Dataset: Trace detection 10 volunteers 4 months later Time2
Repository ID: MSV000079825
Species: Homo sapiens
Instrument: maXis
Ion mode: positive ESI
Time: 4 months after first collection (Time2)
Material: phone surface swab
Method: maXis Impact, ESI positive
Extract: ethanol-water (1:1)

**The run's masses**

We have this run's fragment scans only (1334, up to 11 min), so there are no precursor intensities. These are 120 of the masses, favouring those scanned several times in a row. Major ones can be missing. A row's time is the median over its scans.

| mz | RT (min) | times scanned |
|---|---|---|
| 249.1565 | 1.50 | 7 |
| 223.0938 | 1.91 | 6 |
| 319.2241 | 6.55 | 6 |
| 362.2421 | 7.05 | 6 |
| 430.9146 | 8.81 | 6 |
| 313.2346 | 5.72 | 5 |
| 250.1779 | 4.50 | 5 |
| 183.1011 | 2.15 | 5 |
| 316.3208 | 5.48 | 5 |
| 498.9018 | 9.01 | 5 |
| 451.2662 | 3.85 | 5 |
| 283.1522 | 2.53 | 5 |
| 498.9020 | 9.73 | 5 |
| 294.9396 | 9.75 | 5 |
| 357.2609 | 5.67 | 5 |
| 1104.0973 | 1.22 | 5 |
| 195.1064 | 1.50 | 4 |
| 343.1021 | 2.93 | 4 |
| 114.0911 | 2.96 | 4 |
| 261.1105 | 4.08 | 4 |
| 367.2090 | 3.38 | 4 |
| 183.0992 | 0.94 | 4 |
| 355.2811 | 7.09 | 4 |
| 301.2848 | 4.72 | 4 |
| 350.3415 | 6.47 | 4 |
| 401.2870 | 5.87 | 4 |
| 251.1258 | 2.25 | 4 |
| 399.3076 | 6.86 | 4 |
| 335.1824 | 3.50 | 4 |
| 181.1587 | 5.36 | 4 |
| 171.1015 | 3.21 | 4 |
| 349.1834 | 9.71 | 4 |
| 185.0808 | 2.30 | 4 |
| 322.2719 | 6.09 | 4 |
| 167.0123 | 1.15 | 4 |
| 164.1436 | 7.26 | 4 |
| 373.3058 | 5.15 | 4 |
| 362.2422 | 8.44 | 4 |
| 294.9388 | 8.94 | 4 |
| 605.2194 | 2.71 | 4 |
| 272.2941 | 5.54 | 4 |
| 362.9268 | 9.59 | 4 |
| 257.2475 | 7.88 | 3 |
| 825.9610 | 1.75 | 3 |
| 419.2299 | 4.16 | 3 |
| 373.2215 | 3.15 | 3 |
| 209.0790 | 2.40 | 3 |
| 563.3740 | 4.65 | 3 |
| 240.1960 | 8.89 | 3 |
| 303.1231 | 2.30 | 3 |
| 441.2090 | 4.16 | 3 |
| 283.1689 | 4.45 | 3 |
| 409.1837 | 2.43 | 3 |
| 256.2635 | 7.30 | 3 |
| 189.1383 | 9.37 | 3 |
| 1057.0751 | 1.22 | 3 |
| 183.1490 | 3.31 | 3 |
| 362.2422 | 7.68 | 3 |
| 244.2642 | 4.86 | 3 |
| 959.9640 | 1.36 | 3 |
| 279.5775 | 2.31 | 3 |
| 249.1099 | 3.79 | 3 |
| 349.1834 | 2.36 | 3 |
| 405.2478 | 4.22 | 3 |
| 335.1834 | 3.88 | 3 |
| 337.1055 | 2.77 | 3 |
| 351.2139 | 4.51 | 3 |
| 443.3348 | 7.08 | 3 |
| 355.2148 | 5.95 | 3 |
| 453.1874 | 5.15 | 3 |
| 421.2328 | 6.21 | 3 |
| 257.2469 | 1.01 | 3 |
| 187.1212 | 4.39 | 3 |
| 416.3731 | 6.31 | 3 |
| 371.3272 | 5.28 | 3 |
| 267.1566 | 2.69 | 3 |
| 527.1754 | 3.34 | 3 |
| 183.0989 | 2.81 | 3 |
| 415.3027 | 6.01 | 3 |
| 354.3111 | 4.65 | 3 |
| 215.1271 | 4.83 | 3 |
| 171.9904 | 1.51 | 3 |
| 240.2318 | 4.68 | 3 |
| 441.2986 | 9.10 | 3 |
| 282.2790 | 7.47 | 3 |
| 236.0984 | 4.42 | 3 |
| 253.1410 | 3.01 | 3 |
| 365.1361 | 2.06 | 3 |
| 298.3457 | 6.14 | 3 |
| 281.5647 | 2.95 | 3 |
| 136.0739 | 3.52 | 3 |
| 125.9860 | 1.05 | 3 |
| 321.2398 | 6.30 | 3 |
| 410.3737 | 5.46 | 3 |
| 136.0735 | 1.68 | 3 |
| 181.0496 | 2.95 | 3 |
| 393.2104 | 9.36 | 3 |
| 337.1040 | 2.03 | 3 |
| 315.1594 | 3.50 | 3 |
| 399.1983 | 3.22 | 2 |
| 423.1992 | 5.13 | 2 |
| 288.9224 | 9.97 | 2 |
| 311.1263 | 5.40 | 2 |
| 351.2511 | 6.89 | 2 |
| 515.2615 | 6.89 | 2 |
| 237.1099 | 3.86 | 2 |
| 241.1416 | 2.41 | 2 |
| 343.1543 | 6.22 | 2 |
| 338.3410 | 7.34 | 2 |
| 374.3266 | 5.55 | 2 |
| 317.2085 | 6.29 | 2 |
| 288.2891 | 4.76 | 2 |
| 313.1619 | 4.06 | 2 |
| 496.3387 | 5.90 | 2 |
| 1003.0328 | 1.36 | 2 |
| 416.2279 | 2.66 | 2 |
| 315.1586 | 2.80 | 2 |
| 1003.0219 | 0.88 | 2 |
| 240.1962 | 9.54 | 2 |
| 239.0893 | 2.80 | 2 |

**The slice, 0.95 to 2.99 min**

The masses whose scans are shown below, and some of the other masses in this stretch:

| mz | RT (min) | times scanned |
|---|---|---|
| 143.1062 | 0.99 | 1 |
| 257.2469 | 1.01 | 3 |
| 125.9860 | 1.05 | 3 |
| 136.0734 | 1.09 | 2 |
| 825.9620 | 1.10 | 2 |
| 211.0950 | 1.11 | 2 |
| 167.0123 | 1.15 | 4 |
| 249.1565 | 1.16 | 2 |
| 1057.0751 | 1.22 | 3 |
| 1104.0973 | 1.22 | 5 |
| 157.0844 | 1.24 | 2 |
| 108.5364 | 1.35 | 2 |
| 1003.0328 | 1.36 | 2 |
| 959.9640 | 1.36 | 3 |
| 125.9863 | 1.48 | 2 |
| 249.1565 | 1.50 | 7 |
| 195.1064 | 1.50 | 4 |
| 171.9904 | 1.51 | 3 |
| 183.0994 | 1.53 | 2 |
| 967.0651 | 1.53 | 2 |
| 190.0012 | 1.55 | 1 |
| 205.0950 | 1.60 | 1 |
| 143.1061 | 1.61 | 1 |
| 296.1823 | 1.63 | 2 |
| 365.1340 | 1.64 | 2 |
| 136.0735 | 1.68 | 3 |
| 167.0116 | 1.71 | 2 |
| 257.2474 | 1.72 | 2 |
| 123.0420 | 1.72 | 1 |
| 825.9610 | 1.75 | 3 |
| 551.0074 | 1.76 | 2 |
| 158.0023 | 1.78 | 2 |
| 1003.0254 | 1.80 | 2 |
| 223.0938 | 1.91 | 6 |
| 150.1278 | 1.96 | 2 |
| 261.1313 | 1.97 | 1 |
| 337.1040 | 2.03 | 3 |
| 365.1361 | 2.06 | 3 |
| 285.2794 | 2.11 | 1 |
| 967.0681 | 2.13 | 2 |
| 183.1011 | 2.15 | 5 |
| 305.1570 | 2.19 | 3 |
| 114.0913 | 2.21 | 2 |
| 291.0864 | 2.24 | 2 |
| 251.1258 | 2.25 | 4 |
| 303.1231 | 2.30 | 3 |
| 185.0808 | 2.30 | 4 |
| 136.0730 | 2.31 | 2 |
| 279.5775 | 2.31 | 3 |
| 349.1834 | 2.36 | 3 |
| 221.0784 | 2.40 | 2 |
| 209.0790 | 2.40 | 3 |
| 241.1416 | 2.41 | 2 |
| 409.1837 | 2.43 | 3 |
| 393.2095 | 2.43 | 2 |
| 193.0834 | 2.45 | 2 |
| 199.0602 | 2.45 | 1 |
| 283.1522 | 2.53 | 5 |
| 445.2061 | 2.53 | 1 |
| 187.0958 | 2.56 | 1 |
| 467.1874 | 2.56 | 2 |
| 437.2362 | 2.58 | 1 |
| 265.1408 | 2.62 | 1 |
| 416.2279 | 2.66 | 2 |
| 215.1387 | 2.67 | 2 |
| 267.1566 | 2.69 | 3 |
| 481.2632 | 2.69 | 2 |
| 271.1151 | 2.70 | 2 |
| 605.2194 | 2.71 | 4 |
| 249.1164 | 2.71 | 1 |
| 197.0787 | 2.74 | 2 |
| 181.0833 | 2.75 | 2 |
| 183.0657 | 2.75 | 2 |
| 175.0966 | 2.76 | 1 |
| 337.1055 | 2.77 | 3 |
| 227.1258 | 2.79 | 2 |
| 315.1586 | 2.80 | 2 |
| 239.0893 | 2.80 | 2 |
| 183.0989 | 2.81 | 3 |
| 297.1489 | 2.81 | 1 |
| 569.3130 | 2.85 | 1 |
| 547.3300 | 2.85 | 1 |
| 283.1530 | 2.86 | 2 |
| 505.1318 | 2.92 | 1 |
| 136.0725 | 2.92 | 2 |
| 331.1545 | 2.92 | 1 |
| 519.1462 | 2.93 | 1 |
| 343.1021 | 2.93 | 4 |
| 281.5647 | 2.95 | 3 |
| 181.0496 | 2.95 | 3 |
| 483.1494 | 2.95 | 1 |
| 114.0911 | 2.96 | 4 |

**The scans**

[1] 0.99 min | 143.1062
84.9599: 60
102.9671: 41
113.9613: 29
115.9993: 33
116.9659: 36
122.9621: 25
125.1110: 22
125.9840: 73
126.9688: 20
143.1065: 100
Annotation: Best ion formula, uncertain: C8H15O2+. This scan alone may not settle the call. Much of the strong signal is not assigned to this ion.

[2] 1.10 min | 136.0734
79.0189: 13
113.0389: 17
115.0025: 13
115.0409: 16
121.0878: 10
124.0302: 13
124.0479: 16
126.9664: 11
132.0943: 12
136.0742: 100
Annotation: Best ion formula, uncertain: C6H11NNaO+. Another ion of the same compound would help confirm this.

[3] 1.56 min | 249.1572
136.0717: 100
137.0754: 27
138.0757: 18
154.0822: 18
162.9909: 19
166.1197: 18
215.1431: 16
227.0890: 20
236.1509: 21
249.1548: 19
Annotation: Best ion formula, uncertain: C12H22N2NaO2+. This scan alone may not settle the call. Much of the strong signal is not assigned to this ion.

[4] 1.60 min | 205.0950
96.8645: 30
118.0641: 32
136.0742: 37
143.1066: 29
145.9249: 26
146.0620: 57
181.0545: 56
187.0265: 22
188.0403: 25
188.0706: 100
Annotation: The ion is C11H13N2O2+. This scan alone may not settle the call. Much of the strong signal is not assigned to this ion.

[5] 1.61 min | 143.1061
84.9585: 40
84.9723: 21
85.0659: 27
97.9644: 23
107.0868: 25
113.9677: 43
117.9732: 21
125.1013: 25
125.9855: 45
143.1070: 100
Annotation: Best ion formula, uncertain: C8H15O2+. This scan alone may not settle the call. Much of the strong signal is not assigned to this ion.

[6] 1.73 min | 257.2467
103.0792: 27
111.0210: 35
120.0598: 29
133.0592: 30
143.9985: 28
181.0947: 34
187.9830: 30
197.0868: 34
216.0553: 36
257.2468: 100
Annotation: Best ion formula, uncertain: C16H33O2+. This scan alone may not settle the call. Much of the strong signal is not assigned to this ion.

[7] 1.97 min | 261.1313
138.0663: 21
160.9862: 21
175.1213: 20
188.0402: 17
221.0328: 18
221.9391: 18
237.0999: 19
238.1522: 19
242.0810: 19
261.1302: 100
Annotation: Best ion formula, uncertain: C10H22NaO6+. Another ion of the same compound would help confirm this. Much of the strong signal is not assigned to this ion.

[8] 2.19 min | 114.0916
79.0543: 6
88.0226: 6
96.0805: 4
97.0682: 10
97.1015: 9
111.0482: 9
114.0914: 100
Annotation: C6H12NO+; most likely C6H11NO as [M+H]+. No structure assigned.

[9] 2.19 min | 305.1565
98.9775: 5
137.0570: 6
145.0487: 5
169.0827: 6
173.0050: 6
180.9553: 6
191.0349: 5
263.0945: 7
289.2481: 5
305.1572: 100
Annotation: Best ion formula, uncertain: C12H26NaO7+. Another ion of the same compound would help confirm this.

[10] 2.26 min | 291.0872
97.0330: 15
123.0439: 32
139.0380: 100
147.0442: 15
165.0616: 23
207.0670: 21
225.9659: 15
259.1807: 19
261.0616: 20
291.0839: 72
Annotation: The ion is C15H15O6+.

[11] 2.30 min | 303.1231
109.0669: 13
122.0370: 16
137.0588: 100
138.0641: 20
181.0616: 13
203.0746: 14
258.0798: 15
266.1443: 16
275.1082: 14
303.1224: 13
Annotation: Best ion formula, uncertain: C17H19O5+. This scan alone may not settle the call. Much of the strong signal is not assigned to this ion.

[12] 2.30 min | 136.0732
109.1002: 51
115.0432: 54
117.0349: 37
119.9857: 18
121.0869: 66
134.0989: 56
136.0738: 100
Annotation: Best ion formula, uncertain: C6H11NNaO+. Another ion of the same compound would help confirm this.

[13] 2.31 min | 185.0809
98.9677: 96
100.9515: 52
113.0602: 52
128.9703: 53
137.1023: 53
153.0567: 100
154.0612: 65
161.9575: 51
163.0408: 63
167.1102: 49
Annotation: The ion is C9H13O4+. This scan alone may not settle the call. Much of the strong signal is not assigned to this ion.

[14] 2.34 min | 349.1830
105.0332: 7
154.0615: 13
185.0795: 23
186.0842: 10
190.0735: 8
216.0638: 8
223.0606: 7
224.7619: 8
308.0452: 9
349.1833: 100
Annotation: Best ion formula, uncertain: C14H30NaO8+. Another ion of the same compound would help confirm this.

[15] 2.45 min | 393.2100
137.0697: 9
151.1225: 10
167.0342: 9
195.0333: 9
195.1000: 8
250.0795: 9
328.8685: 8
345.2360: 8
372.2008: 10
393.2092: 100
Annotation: Best ion formula, uncertain: C16H34NaO9+. Another ion of the same compound would help confirm this.

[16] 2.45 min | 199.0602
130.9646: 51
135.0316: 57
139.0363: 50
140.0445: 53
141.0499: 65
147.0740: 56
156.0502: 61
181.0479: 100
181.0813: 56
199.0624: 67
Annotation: Best ion formula, uncertain: C9H11O5+. This scan alone may not settle the call. Much of the strong signal is not assigned to this ion.

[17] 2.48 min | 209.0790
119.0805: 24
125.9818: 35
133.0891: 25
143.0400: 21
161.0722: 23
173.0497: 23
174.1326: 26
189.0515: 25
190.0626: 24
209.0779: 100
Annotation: Best ion formula, uncertain: C9H14NaO4+. Another ion of the same compound would help confirm this. Much of the strong signal is not assigned to this ion.

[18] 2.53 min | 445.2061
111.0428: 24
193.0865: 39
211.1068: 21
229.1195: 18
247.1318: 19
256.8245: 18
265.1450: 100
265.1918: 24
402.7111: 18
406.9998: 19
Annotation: Best ion formula, uncertain: C21H33O10+. This scan alone may not settle the call. Much of the strong signal is not assigned to this ion.

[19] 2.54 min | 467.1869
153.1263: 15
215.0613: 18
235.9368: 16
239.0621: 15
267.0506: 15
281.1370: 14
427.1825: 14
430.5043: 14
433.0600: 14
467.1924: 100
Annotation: Best ion formula, uncertain: C21H32NaO10+. Another ion of the same compound would help confirm this. Much of the strong signal is not assigned to this ion.

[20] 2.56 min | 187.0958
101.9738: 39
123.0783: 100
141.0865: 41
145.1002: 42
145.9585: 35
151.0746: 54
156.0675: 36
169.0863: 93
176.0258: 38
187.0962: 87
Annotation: Best ion formula, uncertain: C9H15O4+. Much of the strong signal is not assigned to this ion.

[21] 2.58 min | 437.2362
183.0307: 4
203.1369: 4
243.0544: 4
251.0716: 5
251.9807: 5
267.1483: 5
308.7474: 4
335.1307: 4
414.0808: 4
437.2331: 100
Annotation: Best ion formula, uncertain: C18H38NaO10+. Another ion of the same compound would help confirm this.

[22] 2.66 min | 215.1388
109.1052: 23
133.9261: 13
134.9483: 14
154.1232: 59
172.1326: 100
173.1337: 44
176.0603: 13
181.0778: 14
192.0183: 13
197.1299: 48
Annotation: Best ion formula, uncertain: C10H19N2O3+. (p = 0.73).
Assigned peaks:
  m/z 197.1299 C10H17N2O2+
  m/z 172.1326 C9H18NO2+
  m/z 154.1232 C9H16NO+
Structure candidates for C10H18N2O3 [M+H]+, most likely first:
  Dethiobiotin, CC1NC(=O)NC1CCCCCC(=O)O, p=0.25
  something else, p=0.75

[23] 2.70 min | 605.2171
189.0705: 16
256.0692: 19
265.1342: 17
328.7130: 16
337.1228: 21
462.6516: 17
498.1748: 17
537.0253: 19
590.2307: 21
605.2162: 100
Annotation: Best ion formula, uncertain: C28H38NaO13+. This scan alone may not settle the call. (p = 0.82).
Assigned peaks:
  m/z 605.2162 C28H38NaO13+ (precursor)
  m/z 337.1228 C15H22NaO7+
  m/z 189.0705 C15H9+

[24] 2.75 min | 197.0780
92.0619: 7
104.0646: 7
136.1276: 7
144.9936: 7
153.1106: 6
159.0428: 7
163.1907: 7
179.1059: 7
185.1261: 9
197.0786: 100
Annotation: Best ion formula, uncertain: C10H13O4+. This scan alone may not settle the call.

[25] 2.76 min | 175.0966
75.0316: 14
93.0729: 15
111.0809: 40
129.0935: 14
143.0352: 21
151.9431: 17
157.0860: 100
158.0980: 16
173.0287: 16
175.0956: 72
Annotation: Best ion formula, uncertain: C8H15O4+.

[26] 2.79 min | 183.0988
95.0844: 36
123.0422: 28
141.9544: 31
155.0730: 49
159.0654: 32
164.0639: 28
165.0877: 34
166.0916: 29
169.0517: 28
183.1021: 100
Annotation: Best ion formula, uncertain: C10H15O3+. This scan alone may not settle the call. Much of the strong signal is not assigned to this ion.

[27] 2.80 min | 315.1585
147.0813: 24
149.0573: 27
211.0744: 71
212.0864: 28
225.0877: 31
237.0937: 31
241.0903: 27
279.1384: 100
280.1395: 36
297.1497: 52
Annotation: The ion is C19H23O4+. Much of the strong signal is not assigned to this ion.

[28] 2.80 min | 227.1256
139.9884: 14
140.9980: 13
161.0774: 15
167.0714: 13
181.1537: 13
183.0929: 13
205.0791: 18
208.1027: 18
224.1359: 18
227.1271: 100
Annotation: The ion is C10H20NaO4+. Another ion of the same compound would help confirm this. Much of the strong signal is not assigned to this ion.

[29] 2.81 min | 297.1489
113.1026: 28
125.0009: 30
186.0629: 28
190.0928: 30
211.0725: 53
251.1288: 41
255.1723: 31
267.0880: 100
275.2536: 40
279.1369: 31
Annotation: Best ion formula, uncertain: C19H21O3+. This scan alone may not settle the call. Much of the strong signal is not assigned to this ion.

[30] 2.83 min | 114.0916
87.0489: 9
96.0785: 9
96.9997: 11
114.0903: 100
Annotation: Best ion formula, uncertain: C6H12NO+.

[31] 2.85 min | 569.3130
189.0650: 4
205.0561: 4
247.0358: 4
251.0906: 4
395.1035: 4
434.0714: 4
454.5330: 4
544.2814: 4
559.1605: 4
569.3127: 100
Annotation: Best ion formula, uncertain: C24H50NaO13+. Another ion of the same compound would help confirm this.

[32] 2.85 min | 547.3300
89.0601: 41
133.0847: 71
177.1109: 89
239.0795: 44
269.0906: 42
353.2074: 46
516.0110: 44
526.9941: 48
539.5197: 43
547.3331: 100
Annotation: Best ion formula, uncertain: C24H51O13+. This scan alone may not settle the call. Much of the strong signal is not assigned to this ion.

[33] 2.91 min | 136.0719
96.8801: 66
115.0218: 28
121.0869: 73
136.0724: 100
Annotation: The ion is C6H11NNaO+. Another ion of the same compound would help confirm this.

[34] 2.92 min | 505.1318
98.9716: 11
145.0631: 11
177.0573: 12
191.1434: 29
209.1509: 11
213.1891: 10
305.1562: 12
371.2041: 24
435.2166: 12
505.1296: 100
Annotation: Best ion formula, uncertain: C22H26NaO12+. Another ion of the same compound would help confirm this.

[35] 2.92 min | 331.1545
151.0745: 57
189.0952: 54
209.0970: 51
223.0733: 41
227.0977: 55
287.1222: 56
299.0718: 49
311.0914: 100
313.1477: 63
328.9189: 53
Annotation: Best ion formula, uncertain: C19H23O5+. Much of the strong signal is not assigned to this ion.

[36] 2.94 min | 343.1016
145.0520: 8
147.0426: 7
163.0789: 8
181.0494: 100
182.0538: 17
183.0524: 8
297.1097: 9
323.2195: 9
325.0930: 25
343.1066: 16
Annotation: Best ion formula, uncertain: C15H19O9+. This scan alone may not settle the call. (p = 0.74).
Assigned peaks:
  m/z 325.0930 C15H17O8+
  m/z 181.0494 C9H9O4+
  m/z 147.0426 C9H7O2+

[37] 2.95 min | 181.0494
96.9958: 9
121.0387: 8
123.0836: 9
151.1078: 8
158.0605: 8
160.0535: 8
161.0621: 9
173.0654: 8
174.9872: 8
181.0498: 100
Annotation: Best ion formula, uncertain: C9H9O4+. This scan alone may not settle the call.

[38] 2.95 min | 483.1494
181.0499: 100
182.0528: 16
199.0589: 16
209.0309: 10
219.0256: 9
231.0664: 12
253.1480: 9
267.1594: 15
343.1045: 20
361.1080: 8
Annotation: C22H27O12+; most likely C22H26O12 as [M+H]+. No structure assigned. (p = 0.87). Likely class: Tannins. This scan alone may not settle the call.
Assigned peaks:
  m/z 343.1045 C15H19O9+
  m/z 267.1594 C15H23O4+
  m/z 231.0664 C13H11O4+
  m/z 209.0309 C6H9O8+
  m/z 199.0589 C9H11O5+
  m/z 181.0499 C9H9O4+
Structure candidates for C22H26O12 [M+H]+, most likely first:
  4-Hydroxy-2-methoxyphenol 1-O-(6-O-syringoyl)glucoside, COc1cc(O)ccc1OC1OC(COC(=O)c2cc(OC)c(O)c(OC)c2)C(O)C(O)C1O, p=0.16
  COc1cc(OC2OC(COC(=O)c3cc(OC)c(O)c(OC)c3)C(O)C(O)C2O)ccc1O, p=0.09
  something else, p=0.75

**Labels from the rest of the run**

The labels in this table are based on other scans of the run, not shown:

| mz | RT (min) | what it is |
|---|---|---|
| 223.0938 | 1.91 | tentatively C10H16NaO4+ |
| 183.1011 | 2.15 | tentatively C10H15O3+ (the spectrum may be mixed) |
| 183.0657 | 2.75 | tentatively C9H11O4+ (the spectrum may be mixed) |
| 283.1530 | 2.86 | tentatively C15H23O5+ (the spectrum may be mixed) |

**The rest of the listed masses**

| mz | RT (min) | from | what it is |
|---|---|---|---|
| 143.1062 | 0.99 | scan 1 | tentatively C8H15O2+ (the spectrum may be mixed) |
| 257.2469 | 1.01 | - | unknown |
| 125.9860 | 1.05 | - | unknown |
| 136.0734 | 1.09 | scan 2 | tentatively C6H11NNaO+ |
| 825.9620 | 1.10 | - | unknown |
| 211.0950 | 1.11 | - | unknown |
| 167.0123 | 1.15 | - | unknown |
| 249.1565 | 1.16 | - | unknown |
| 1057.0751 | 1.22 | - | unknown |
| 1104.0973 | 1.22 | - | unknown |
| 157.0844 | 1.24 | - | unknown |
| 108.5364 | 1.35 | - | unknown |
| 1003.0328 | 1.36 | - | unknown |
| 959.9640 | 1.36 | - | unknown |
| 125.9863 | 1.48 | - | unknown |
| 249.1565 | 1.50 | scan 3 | tentatively C12H22N2NaO2+ (the spectrum may be mixed) |
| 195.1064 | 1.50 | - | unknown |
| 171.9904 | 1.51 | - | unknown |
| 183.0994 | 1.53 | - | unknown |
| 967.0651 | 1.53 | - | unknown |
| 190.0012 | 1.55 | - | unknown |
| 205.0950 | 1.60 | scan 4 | probably C11H13N2O2+ (the spectrum may be mixed) |
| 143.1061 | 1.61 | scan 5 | tentatively C8H15O2+ (the spectrum may be mixed) |
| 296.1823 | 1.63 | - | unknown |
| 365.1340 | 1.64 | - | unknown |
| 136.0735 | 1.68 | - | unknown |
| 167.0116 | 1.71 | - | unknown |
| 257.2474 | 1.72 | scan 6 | tentatively C16H33O2+ (the spectrum may be mixed) |
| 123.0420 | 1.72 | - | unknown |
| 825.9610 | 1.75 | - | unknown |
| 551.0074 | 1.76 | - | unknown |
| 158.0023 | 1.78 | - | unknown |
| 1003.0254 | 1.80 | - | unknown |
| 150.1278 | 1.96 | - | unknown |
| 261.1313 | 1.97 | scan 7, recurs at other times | tentatively C10H22NaO6+ (the spectrum may be mixed) (perhaps background, or a peak's tail) |
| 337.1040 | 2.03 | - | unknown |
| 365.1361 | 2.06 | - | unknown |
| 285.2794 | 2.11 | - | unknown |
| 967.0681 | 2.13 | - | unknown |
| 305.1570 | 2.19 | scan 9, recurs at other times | tentatively C12H26NaO7+ (perhaps background, or a peak's tail) |
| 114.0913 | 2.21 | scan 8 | probably C6H11NO [M+H]+ |
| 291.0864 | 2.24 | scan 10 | probably C15H15O6+ |
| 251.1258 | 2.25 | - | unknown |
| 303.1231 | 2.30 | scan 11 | tentatively C17H19O5+ (the spectrum may be mixed) |
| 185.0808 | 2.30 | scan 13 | probably C9H13O4+ (the spectrum may be mixed) |
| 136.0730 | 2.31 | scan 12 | tentatively C6H11NNaO+ |
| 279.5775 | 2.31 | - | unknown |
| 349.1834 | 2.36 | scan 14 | tentatively C14H30NaO8+ |
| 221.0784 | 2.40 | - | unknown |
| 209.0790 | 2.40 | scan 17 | tentatively C9H14NaO4+ (the spectrum may be mixed) |
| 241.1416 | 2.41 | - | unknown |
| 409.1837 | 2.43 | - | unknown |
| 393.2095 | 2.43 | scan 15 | tentatively C16H34NaO9+ |
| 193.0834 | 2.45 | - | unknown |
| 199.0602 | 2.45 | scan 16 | tentatively C9H11O5+ (the spectrum may be mixed) |
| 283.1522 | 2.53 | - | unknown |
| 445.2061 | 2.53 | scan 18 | tentatively C21H33O10+ (the spectrum may be mixed) |
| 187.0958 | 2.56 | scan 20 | tentatively C9H15O4+ (the spectrum may be mixed) |
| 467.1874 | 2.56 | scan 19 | tentatively C21H32NaO10+ (the spectrum may be mixed) |
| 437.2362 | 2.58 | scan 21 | tentatively C18H38NaO10+ |
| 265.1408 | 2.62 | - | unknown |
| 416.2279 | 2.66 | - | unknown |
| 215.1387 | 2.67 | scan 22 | tentatively C10H19N2O3+ |
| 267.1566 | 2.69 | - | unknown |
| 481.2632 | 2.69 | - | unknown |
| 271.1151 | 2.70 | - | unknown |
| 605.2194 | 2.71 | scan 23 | tentatively C28H38NaO13+ |
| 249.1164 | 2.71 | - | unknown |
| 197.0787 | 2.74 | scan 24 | tentatively C10H13O4+ |
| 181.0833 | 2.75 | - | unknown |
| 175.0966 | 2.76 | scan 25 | tentatively C8H15O4+ |
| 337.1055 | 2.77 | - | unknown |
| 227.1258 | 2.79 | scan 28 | probably C10H20NaO4+ (the spectrum may be mixed) |
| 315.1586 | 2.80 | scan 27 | probably C19H23O4+ (the spectrum may be mixed) |
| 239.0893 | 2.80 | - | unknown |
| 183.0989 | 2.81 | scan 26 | tentatively C10H15O3+ (the spectrum may be mixed) |
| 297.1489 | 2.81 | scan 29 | tentatively C19H21O3+ (the spectrum may be mixed) |
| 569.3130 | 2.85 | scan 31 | tentatively C24H50NaO13+ |
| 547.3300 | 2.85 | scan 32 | tentatively C24H51O13+ (the spectrum may be mixed) |
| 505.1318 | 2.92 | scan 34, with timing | probably [M+Na]+ of the molecule that gives 483.1494 (C22H26O12) |
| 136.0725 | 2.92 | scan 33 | probably C6H11NNaO+ |
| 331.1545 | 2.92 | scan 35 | tentatively C19H23O5+ (the spectrum may be mixed) |
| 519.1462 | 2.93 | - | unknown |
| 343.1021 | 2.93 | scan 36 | tentatively C15H19O9+ |
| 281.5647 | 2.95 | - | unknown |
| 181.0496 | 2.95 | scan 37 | tentatively C9H9O4+ |
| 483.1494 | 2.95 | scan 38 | probably C22H26O12 [M+H]+ |
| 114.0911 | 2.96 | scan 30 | tentatively C6H12NO+ |

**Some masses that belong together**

- At 2.95 min, 2 masses probably come from one molecule, C22H26O12: 483.1494 [M+H]+ and 505.1318 [M+Na]+.